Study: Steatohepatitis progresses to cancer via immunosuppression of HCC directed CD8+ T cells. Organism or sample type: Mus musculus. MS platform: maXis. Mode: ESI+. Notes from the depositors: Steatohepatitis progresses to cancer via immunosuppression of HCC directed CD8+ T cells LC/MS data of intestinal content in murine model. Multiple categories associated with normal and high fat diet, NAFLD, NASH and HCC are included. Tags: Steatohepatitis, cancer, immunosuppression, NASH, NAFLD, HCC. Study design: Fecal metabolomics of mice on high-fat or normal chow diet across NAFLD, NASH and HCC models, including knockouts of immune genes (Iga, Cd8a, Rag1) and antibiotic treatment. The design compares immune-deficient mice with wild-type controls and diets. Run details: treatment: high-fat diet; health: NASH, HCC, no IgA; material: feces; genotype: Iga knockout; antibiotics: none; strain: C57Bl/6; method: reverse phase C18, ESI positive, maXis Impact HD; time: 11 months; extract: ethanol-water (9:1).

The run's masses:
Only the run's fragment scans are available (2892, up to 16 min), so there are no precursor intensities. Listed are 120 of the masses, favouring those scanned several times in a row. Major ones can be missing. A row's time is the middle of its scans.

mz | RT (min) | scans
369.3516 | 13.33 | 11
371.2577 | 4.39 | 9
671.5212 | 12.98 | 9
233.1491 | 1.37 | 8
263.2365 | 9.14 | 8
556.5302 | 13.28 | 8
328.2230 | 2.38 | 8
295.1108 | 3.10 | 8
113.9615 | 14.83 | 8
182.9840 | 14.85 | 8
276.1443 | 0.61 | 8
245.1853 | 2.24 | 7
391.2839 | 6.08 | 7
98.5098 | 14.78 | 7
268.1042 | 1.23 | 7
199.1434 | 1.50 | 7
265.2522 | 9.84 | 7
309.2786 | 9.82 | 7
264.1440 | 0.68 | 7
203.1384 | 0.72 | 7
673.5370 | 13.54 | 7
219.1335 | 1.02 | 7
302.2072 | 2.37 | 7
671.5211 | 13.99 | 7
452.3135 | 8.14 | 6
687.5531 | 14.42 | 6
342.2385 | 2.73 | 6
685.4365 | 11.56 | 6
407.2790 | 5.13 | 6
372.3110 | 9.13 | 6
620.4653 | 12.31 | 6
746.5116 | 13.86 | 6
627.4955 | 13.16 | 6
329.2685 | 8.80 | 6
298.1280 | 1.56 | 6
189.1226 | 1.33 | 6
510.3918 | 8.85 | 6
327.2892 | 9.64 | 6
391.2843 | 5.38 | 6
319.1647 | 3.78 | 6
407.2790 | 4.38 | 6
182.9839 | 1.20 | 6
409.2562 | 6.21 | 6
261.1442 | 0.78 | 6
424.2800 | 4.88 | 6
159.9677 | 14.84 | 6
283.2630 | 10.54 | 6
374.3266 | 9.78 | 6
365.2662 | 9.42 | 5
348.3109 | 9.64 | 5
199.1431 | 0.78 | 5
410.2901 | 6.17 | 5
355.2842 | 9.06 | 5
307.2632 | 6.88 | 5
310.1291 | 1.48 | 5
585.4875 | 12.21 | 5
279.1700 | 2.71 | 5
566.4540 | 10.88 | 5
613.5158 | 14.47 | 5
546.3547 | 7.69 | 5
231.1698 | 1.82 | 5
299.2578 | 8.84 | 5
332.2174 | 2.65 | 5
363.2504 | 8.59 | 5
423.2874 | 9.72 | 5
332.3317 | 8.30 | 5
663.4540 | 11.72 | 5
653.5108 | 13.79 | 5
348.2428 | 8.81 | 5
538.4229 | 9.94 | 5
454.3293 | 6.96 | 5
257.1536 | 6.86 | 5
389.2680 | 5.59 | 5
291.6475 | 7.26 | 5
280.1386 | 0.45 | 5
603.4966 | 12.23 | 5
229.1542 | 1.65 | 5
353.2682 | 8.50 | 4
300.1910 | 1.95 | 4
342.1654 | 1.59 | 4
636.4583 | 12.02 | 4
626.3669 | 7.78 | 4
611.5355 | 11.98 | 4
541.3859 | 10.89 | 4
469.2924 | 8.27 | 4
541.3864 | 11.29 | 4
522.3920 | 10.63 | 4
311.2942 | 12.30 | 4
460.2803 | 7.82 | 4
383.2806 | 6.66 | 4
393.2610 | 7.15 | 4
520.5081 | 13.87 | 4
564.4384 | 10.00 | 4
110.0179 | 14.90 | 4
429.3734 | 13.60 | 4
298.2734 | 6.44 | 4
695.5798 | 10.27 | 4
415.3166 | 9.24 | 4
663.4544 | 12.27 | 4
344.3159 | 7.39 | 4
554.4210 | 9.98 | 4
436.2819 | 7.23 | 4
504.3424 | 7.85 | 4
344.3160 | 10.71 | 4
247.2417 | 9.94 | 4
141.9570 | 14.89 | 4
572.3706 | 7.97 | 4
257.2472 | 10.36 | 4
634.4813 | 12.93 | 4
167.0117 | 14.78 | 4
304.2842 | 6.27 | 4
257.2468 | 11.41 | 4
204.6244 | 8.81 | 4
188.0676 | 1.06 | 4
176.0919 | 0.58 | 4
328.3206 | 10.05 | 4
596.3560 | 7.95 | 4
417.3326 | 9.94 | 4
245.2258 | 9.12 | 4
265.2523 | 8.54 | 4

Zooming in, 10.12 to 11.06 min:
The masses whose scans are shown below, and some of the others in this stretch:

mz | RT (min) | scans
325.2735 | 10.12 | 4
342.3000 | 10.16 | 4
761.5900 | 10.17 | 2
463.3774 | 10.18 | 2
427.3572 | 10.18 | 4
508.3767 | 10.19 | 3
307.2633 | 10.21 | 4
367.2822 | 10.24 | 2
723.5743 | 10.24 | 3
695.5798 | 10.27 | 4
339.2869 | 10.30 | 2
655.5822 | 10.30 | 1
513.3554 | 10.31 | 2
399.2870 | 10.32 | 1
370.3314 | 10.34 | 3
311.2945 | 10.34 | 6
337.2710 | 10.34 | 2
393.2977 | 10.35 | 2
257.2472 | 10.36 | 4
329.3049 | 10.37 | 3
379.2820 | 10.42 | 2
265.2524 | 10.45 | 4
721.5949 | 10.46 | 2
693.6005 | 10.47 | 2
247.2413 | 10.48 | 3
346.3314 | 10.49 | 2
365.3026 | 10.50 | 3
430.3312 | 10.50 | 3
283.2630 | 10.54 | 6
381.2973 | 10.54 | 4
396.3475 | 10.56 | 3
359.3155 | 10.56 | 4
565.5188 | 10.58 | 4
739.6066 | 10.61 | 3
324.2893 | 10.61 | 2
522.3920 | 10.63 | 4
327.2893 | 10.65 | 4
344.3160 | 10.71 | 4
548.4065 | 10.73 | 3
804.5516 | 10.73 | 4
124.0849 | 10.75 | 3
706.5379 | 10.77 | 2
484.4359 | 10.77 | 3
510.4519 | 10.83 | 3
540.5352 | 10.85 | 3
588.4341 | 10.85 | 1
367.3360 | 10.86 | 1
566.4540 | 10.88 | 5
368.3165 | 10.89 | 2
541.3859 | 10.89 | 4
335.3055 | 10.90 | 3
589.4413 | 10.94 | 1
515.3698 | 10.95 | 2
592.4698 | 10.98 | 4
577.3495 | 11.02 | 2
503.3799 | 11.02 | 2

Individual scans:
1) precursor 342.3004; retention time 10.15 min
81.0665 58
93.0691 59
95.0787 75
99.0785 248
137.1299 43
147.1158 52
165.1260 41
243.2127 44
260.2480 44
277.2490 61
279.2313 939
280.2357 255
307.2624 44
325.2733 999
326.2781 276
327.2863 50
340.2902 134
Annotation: Tentatively the lipid FA 18:2;O ethyl ester (C20H36O3, [M+NH4]+). Confidence 0.58.
Annotated peaks:
- 325.2733 C20H37O3+ (loss of NH3)
- 307.2624 C20H35O2+ (loss of H2O + NH3)
- 279.2313 C18H31O2+
- 165.1260 C11H17O+
- 147.1158 C11H15+
- 93.0691 C7H9+

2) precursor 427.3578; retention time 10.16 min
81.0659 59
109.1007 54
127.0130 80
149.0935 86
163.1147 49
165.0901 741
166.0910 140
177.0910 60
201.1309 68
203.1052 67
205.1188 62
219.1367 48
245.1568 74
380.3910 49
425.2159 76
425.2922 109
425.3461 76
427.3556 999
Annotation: Likely formula C29H46O2 ([M+H]+, ion C29H47O2+). A better scan would help confirm this. Confidence 0.83.
Annotated peaks:
- 427.3556 precursor
- 219.1367 C14H19O2+
- 203.1052 C13H15O2+
- 177.0910 C11H13O2+
- 165.0901 C10H13O2+
- 109.1007 C8H13+
Possible structures for C29H46O2 [M+H]+ (probability):
- CC(C)=CCCC(C)=CCCC(C)CCCC1(C)CCc2c(C)c(O)c(C)c(C)c2O1, p=35%
- Cc1c(C)c2c(c(C)c1O)CCC(C)(CCCC(C)CC=CC(C)C=CCC(C)C)O2, p=10%
- C=CC(C(C)CCC=C(C)CCCC(C)C)C1(C)CCc2c(C)c(O)c(C)c(C)c2O1, p=9%
- not listed, p=46%

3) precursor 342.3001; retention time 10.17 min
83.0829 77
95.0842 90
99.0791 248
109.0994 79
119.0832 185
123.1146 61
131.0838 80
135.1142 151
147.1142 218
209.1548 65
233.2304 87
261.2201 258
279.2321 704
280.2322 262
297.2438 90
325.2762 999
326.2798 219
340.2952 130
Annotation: The ion is C20H40NO3+. A better scan would help confirm this.

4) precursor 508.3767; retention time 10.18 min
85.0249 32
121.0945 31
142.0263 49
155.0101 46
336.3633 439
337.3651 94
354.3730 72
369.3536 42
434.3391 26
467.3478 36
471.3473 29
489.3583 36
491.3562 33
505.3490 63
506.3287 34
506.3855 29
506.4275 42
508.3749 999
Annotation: Tentative composition C26H55NO6P+. A better scan would help confirm this.

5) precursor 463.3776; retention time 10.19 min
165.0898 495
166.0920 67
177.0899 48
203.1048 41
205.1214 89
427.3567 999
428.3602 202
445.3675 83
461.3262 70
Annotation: [M+H]+ of C29H50O4; a weak lead is Cc1c(C)c2c(c(C)c1O)CCC(C)(CCCC(C)CCCC(C)(O)CCCC(C)(C)O)O2 or something close to it. Confidence 0.51.
Annotated peaks:
- 427.3567 C29H47O2+ (loss of 2 H2O)
- 205.1214 C13H17O2+
- 203.1048 C13H15O2+
- 177.0899 C11H13O2+
- 165.0898 C10H13O2+
Possible structures for C29H50O4 [M+H]+ (probability):
- Cc1c(C)c2c(c(C)c1O)CCC(C)(CCCC(C)CCCC(C)(O)CCCC(C)(C)O)O2, p=37%
- CC1=C(C)C(=O)C(CCC(C)(O)CCCC(C)CCCC(C)CCCC(C)(C)O)=C(C)C1=O, p=10%
- Cc1c(C)c2c(c(C)c1O)CCC(C)(CCCC(C)CC(O)CC(C)CCCC(C)(C)O)O2, p=9%
- Cc1c(C)c2c(c(C)c1O)CC(O)C(C)(CCCC(C)CCCC(C)CCCC(C)CO)O2 (in silico), p=4%
- not listed, p=40%

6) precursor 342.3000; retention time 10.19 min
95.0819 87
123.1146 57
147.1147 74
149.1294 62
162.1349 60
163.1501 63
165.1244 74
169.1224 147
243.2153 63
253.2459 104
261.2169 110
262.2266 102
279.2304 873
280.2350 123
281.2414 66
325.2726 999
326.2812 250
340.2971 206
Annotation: The ion is C20H40NO3+. A better scan would help confirm this. Confidence 0.96.
Annotated peaks:
- 325.2726 C20H37O3+ (loss of NH3)
- 279.2304 C18H31O2+
- 169.1224 C10H17O2+

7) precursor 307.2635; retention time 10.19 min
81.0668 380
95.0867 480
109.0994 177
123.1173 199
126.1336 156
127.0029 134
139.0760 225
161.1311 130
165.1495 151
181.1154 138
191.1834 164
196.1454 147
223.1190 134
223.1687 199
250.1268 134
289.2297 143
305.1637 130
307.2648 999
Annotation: Small ions: 161.1311 C12H17+.

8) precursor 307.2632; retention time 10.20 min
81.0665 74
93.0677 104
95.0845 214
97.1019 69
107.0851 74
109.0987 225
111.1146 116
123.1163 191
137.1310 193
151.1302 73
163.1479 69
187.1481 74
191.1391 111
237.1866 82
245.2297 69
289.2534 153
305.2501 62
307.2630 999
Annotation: The ion is C20H35O2+.

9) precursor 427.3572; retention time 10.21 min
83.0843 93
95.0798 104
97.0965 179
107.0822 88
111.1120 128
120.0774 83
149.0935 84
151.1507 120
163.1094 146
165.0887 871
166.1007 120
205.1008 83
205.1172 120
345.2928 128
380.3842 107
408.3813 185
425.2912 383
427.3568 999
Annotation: Appears at about the same time as scan 5, and together they fit one molecule, C29H50O4, as [M+H]+ there and [M+H-2H2O]+ here. That would make the ion C29H47O2+.

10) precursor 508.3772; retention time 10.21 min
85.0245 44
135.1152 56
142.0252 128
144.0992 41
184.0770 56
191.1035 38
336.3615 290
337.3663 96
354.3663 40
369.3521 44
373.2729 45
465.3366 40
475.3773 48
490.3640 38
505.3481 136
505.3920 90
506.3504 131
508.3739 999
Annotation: The ion is C26H55NO6P+. A better scan would help confirm this.

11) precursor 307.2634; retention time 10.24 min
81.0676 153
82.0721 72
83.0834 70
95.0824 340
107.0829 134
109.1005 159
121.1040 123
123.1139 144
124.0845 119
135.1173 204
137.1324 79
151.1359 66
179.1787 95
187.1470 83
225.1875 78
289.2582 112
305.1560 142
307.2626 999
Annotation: The ion is C20H35O2+.

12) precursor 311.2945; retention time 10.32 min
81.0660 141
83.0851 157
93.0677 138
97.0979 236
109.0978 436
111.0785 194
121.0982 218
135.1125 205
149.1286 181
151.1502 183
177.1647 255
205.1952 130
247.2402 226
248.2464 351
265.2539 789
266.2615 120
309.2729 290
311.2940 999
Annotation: The ion is C20H39O2+. Much of the strong signal is not assigned to this ion.

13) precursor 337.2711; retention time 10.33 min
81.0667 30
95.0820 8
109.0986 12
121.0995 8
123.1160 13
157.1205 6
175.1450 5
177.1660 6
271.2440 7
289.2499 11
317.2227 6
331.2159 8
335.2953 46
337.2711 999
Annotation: Tentative composition C19H38NaO3+. May be an in-source fragment. Confidence 0.64.
Annotated peaks:
- 337.2711 precursor
- 289.2499 C18H34NaO+ (loss of CH4O2)
- 157.1205 C9H17O2+
- 123.1160 C9H15+

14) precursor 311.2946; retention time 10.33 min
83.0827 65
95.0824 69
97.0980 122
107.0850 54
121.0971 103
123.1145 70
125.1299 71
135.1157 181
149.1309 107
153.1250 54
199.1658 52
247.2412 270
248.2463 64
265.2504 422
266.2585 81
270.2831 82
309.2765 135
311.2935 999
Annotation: The ion is C20H39O2+. A better scan would help confirm this.

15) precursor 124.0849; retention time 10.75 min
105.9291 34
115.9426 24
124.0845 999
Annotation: Tentative composition C4H11N3Na+. May be an in-source fragment.

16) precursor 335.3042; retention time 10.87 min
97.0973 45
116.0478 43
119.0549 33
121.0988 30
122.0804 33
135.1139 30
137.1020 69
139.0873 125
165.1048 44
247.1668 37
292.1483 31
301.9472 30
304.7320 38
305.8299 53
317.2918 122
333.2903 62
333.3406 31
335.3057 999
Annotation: Tentative composition C21H39N2O+. A better scan would help confirm this.

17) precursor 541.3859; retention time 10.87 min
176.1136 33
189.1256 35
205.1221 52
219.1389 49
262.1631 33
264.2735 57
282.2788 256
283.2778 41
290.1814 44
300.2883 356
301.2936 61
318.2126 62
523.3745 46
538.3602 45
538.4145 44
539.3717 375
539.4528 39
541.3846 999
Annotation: Tentative composition C34H53O5+. A better scan would help confirm this.

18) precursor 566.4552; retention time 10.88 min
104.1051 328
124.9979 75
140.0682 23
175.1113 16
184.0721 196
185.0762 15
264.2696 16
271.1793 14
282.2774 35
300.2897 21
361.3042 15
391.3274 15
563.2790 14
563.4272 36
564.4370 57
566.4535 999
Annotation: The ion is C30H65NO6P+. A better scan would help confirm this.

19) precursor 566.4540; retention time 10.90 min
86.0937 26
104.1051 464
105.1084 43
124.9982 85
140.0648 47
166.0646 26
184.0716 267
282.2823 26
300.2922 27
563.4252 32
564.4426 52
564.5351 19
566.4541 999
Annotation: The ion is C30H65NO6P+. A better scan would help confirm this.

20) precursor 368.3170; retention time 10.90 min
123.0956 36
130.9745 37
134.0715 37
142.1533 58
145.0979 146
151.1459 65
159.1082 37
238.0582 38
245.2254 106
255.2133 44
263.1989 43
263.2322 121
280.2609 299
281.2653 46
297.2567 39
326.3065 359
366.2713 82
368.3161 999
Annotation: Tentative composition C22H42NO3+. A better scan would help confirm this.

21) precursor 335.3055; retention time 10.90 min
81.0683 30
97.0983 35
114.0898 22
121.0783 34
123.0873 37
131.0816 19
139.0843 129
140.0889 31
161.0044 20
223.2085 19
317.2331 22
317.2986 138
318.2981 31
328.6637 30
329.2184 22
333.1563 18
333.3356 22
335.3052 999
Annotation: Tentative composition C21H39N2O+. A better scan would help confirm this.

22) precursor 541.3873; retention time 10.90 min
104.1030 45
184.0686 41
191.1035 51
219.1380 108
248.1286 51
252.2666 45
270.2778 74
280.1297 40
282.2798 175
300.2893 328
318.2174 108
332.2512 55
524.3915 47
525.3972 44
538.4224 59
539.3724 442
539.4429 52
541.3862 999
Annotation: Tentative composition C34H53O5+. A better scan would help confirm this.

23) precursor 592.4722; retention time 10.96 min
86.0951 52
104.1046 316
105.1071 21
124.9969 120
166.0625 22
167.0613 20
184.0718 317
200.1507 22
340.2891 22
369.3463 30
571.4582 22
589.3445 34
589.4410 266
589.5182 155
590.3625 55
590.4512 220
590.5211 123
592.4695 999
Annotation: The ion is C32H67NO6P+. A better scan would help confirm this.

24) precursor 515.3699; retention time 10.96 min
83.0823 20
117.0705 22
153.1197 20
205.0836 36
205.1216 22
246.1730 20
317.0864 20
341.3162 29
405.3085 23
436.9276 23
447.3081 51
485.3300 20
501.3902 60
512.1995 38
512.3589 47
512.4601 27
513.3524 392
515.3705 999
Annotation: Tentative composition C30H52NaO5+.

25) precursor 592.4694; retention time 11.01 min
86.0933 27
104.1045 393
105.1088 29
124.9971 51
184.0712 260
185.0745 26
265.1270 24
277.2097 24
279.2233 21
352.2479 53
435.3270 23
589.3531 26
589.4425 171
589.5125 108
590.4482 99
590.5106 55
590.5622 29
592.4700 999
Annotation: The ion is C32H67NO6P+.

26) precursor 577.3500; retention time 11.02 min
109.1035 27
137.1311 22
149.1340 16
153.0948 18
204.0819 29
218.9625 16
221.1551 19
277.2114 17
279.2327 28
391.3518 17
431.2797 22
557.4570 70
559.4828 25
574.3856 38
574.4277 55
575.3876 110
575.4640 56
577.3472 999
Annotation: Tentative composition C34H50NaO6+. This ion alone may not settle the call.

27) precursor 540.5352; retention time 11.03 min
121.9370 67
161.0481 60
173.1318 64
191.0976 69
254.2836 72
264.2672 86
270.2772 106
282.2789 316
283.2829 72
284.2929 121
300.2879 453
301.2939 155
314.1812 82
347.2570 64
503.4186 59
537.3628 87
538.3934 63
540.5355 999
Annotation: Tentative composition C34H70NO3+.

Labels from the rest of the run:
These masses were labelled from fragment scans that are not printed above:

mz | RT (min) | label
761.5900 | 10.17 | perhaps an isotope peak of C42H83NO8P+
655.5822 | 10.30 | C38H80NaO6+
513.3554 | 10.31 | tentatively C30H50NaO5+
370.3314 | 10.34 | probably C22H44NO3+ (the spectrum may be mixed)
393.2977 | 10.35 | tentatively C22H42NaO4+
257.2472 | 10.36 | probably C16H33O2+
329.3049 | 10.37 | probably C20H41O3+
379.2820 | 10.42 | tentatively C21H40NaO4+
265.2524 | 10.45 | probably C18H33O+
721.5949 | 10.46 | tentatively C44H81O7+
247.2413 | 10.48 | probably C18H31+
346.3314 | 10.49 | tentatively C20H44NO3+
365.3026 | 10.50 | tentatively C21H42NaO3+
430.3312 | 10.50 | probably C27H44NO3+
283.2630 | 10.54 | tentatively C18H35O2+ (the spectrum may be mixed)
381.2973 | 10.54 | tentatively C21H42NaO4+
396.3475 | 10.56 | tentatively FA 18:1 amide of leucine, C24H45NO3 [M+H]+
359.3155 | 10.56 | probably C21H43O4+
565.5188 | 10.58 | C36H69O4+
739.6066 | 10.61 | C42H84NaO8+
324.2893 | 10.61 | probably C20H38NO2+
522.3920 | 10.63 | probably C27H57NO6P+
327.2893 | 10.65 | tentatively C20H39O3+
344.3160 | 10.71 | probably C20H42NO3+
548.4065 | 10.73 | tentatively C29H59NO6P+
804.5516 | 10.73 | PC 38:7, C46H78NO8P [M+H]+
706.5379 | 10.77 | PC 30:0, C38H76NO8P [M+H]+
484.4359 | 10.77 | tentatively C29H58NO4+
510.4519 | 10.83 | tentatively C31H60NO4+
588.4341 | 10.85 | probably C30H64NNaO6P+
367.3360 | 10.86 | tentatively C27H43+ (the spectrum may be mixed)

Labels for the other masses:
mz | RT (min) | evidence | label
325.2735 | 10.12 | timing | probably [M+H]+ of the molecule that gives 342.3000 (tentatively FA 18:2;O ethyl ester)
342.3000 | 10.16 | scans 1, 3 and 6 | tentatively FA 18:2;O ethyl ester, C20H36O3 [M+NH4]+
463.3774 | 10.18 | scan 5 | tentatively Cc1c(C)c2c(c(C)c1O)CCC(C)(CCCC(C)CCCC(C)(O)CCCC(C)(C)O)O2 or an isomer, C29H50O4 [M+H]+
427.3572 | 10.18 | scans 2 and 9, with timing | probably [M+H-2H2O]+ of the molecule that gives 463.3774 (C29H50O4)
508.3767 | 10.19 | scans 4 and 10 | tentatively C26H55NO6P+
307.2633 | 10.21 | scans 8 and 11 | probably C20H35O2+
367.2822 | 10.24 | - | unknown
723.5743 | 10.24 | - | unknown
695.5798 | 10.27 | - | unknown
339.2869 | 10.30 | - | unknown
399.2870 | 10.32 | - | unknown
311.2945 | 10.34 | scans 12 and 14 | probably C20H39O2+ (the spectrum may be mixed)
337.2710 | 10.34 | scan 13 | tentatively C19H38NaO3+
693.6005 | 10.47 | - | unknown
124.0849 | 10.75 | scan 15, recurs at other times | tentatively C4H11N3Na+ (perhaps background, or a peak's tail)
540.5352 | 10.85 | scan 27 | tentatively C34H70NO3+
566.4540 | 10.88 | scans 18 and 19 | probably C30H65NO6P+
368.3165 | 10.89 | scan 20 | tentatively C22H42NO3+
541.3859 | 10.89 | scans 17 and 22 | tentatively C34H53O5+
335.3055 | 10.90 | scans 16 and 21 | tentatively C21H39N2O+
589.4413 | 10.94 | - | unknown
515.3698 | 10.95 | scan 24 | tentatively C30H52NaO5+
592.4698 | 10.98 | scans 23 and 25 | probably C32H67NO6P+
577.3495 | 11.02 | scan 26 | tentatively C34H50NaO6+
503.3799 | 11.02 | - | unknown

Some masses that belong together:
- At 10.16 min, 2 masses probably come from one molecule, tentatively FA 18:2;O ethyl ester (C20H36O3): 342.3000 [M+NH4]+ and 325.2735 [M+H]+.
- At 10.18 min, 2 masses probably come from one molecule, tentatively Cc1c(C)c2c(c(C)c1O)CCC(C)(CCCC(C)CCCC(C)(O)CCCC(C)(C)O)O2 or an isomer (C29H50O4): 463.3774 [M+H]+ and 427.3572 [M+H-2H2O]+.